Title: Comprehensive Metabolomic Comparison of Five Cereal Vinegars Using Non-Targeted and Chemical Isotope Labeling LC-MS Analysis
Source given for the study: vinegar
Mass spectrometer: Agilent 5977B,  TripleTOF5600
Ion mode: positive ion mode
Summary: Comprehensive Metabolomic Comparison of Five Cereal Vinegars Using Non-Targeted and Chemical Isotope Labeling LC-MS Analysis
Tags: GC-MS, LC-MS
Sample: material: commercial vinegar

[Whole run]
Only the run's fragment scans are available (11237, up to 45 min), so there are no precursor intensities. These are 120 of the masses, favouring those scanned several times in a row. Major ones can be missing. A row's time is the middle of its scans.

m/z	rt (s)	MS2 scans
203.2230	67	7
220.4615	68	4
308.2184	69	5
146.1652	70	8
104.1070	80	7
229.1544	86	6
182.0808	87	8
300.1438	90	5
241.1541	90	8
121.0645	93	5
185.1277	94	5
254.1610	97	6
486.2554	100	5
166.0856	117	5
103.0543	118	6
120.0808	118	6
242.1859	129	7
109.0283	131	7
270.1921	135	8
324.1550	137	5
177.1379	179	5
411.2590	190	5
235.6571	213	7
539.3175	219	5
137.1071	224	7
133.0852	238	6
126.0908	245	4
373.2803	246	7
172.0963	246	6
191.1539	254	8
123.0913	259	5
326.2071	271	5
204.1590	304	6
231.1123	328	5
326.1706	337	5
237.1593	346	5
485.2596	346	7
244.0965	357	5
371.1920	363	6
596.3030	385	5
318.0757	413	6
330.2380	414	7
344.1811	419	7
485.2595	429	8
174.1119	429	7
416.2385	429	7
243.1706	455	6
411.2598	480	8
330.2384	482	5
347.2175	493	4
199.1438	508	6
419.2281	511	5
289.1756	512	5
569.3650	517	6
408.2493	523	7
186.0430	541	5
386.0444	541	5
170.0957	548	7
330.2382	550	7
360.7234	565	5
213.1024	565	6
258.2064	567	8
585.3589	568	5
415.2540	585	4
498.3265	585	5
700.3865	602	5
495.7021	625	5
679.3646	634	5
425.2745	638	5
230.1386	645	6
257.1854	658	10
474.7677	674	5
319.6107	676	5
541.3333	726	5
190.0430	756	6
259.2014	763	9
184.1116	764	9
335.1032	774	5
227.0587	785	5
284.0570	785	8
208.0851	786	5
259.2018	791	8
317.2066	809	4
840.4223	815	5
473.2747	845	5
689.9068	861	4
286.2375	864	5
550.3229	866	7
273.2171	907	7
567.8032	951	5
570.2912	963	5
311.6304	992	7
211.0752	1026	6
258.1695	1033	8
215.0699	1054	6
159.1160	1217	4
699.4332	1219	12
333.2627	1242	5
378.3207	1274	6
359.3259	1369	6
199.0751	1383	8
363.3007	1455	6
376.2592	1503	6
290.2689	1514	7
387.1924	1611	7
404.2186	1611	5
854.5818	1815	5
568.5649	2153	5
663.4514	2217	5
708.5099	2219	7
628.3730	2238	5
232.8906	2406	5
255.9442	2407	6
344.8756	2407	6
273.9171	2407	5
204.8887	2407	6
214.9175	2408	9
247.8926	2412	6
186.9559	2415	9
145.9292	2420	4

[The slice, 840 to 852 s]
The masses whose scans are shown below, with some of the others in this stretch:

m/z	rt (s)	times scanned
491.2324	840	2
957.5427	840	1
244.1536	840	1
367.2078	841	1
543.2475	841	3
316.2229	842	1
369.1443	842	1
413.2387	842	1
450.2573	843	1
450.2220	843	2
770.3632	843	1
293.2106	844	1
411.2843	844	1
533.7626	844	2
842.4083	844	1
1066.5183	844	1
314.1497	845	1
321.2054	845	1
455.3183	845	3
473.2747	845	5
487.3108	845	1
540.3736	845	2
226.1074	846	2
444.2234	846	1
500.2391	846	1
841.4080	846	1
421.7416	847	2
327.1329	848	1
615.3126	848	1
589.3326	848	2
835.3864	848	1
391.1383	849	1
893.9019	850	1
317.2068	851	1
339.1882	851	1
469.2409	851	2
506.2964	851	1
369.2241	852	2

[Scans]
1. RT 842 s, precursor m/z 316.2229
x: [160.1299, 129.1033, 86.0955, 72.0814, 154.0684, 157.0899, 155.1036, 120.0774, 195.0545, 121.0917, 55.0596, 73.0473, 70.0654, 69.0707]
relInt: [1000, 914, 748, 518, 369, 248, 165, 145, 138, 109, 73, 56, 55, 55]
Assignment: C15H30N3O4+; most likely C15H29N3O4 as [M+H]+. No structure assigned.
Assigned peaks: m/z 157.0899 C11H11N+• | m/z 129.1033 C6H13N2O+ | m/z 120.0774 C3H10N3O2+ | m/z 86.0955 C5H12N+ | m/z 72.0814 C4H10N+ | m/z 70.0654 C4H8N+ | m/z 69.0707 C5H9+

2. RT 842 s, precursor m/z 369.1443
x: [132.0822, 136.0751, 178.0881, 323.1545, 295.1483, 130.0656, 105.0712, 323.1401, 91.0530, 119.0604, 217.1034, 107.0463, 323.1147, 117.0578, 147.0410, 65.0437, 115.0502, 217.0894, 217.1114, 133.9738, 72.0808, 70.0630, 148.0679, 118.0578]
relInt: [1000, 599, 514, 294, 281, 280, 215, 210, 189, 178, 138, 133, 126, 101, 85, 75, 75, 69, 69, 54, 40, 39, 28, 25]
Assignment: Tentative composition C20H21N2O5+. This scan alone may not settle the call.

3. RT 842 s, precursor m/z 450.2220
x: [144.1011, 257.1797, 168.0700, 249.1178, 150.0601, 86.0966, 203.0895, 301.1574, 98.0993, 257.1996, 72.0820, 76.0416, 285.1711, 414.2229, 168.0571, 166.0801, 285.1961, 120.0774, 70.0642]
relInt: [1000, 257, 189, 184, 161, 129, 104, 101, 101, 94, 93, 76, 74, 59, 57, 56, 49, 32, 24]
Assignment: Small ions: 86.0966 C5H12N+, 72.0820 C4H10N+. Formula: undetermined. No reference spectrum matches.

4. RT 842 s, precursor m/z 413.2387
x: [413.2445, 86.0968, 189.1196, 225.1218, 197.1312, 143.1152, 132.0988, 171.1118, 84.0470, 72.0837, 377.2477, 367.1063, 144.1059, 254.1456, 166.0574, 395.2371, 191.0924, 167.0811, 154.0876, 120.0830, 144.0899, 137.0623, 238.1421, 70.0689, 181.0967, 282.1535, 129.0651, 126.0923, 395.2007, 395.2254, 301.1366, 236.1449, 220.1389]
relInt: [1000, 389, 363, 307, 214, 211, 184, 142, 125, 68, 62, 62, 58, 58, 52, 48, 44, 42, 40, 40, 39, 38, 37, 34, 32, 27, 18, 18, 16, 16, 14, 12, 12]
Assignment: Small ions: 154.0876 C8H12NO2+, 86.0968 C5H12N+. Often a marker: 86.0968 (leucine or isoleucine immonium); isomers are possible. Formula: undetermined. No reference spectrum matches.

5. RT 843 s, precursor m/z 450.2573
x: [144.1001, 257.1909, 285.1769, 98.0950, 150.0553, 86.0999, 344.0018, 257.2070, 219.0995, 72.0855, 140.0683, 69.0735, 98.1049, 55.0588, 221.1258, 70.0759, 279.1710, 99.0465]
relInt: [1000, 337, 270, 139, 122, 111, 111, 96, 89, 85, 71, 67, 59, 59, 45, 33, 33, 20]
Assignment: Tentative composition C21H37N3NaO6+. This ion alone may not settle the call.

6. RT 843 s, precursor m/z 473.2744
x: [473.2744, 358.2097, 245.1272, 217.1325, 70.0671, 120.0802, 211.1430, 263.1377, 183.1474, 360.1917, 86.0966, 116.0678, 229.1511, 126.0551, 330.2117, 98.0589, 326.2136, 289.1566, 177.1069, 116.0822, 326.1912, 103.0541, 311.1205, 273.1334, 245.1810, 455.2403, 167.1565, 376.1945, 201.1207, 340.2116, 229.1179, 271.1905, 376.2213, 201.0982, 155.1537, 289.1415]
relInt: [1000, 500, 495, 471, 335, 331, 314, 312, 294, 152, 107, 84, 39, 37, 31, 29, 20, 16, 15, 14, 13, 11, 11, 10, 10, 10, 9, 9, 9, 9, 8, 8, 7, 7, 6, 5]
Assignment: C25H37N4O5+; most likely C25H36N4O5 as [M+H]+. No structure assigned.
Possible structures for C25H36N4O5 [M+H]+ (probability): 0.12 CC(C)CC(N)C(=O)N1CCCC1C(=O)NC(Cc1ccccc1)C(=O)N1CCCC1C(=O)O (in silico) | 0.06 CCC(C)C(N)C(=O)N1CCCC1C(=O)NC(Cc1ccccc1)C(=O)N1CCCC1C(=O)O (in silico) | 0.82 not listed
Assigned peaks: m/z 473.2744 precursor | m/z 360.1917 C19H26N3O4+ | m/z 263.1377 C14H19N2O3+ | m/z 245.1272 C14H17N2O2+ | m/z 217.1325 C13H17N2O+ | m/z 211.1430 C11H19N2O2+ | m/z 126.0551 C6H8NO2+ | m/z 120.0802 C8H10N+ | m/z 86.0966 C5H12N+

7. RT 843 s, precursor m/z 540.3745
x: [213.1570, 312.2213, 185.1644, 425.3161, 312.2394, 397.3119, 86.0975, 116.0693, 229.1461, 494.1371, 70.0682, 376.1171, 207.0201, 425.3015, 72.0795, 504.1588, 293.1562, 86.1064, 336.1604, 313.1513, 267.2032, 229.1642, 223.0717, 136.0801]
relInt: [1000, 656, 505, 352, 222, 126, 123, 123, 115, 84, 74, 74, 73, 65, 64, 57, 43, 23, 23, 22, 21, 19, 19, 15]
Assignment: C27H50N5O6+; most likely C27H49N5O6 as [M+H]+. No structure assigned.

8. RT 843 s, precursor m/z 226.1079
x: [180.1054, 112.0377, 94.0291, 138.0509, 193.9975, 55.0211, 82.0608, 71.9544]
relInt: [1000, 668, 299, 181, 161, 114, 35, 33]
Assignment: Tentative composition C11H16NO4+. The call may need more than this one scan.

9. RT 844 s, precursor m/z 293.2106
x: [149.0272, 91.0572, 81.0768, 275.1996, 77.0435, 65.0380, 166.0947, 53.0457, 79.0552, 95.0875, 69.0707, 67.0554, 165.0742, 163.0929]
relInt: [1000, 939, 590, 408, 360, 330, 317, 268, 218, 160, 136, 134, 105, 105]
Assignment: Tentative composition C18H29O3+.

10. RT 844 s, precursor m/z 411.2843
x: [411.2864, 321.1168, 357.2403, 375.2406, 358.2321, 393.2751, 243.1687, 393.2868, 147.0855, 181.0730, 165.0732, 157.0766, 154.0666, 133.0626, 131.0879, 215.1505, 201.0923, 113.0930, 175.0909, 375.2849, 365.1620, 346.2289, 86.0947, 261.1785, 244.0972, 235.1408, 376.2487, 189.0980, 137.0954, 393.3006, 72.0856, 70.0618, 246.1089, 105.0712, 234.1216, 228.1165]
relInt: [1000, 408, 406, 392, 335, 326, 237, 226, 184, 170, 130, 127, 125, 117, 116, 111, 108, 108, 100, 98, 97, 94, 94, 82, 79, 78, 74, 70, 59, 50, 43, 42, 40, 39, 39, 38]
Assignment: Losses from the precursor: H2O to 393.2751, H2O + NH3 to 376.2487. Formula: undetermined. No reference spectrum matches.

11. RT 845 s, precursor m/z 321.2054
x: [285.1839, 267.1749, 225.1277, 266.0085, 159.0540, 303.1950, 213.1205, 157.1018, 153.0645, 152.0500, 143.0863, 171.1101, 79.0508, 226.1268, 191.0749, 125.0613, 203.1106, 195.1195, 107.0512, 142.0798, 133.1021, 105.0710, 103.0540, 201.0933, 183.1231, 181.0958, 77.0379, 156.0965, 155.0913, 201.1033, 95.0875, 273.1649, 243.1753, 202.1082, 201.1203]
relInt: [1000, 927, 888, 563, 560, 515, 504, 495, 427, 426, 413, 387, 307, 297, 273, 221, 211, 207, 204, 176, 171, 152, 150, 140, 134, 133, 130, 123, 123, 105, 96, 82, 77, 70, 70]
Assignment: C19H29O4+; most likely C19H28O4 as [M+H]+. No structure assigned.

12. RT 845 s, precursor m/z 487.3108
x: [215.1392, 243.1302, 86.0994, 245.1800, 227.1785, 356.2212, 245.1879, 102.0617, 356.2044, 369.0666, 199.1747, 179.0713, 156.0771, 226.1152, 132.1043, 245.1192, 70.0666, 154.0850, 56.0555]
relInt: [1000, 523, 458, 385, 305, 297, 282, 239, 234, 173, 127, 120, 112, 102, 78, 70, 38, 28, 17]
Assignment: C23H43N4O7+; most likely C23H42N4O7 as [M+H]+. No structure assigned. This scan alone may not settle the call.
Assigned peaks: m/z 356.2044 C16H28N4O5+• | m/z 245.1879 C12H25N2O3+ | m/z 245.1192 C15H17O3+ | m/z 243.1302 C6H19N4O6+ | m/z 227.1785 C17H23+ | m/z 215.1392 C10H19N2O3+ | m/z 179.0713 C10H11O3+ | m/z 156.0771 C6H10N3O2+

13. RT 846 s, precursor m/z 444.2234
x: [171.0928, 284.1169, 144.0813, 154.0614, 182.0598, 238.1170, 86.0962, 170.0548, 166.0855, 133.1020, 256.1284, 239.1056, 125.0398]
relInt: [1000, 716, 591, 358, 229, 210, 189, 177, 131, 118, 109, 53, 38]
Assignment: Small ions: 144.0813 C10H10N+, 133.1020 C10H13+, 86.0962 C5H12N+. Often a marker: 86.0962 (leucine or isoleucine immonium); isomers are possible. Tentative formulas, best first: C20H35N3O6P+ 0.09. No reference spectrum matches.

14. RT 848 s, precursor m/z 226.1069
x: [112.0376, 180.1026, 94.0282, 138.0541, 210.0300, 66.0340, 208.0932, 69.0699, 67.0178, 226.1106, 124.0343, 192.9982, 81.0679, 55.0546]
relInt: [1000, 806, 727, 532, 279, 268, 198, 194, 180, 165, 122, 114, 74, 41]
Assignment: C11H16NO4+; most likely C11H15NO4 as [M+H]+. No structure assigned.
Assigned peaks: m/z 180.1026 C10H14NO2+ | m/z 138.0541 C7H8NO2+ | m/z 94.0282 C5H4NO+ | m/z 69.0699 C5H9+ | m/z 67.0178 C4H3O+ | m/z 66.0340 C4H4N+ | m/z 55.0546 C4H7+

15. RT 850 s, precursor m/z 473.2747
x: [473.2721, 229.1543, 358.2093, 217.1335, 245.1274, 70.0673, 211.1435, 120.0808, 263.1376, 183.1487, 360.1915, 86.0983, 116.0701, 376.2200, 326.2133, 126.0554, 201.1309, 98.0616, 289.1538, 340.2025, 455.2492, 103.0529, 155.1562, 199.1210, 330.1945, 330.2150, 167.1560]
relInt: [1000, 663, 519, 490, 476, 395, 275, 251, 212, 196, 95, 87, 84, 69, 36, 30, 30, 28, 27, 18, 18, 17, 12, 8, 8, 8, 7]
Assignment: Small ions: 120.0808 C8H10N+, 116.0701 C5H10NO2+. Often a marker: 120.0808 (phenylalanine immonium); isomers are possible. Formula: undetermined. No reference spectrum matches.

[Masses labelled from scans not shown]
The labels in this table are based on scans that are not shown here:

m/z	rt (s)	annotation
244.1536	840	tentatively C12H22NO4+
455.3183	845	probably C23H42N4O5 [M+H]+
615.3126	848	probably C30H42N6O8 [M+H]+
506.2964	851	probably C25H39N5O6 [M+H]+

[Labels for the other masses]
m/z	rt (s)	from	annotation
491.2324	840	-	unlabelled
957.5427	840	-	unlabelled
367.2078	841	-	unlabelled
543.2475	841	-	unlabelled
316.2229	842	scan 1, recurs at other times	probably C15H29N3O4 [M+H]+ (perhaps background, or a peak's tail)
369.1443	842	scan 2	tentatively C20H21N2O5+
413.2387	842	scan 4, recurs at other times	unlabelled (perhaps background, or a peak's tail)
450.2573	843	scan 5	tentatively C21H37N3NaO6+
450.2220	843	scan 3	unlabelled
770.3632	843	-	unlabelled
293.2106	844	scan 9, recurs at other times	tentatively C18H29O3+ (perhaps background, or a peak's tail)
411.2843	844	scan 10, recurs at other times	unlabelled (perhaps background, or a peak's tail)
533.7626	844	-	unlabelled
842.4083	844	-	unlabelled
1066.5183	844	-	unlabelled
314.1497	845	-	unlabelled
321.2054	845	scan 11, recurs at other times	probably C19H28O4 [M+H]+ (perhaps background, or a peak's tail)
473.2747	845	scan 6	probably C25H36N4O5 [M+H]+
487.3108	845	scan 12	probably C23H42N4O7 [M+H]+
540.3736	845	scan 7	probably C27H49N5O6 [M+H]+
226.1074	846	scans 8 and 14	probably C11H15NO4 [M+H]+
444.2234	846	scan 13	unlabelled
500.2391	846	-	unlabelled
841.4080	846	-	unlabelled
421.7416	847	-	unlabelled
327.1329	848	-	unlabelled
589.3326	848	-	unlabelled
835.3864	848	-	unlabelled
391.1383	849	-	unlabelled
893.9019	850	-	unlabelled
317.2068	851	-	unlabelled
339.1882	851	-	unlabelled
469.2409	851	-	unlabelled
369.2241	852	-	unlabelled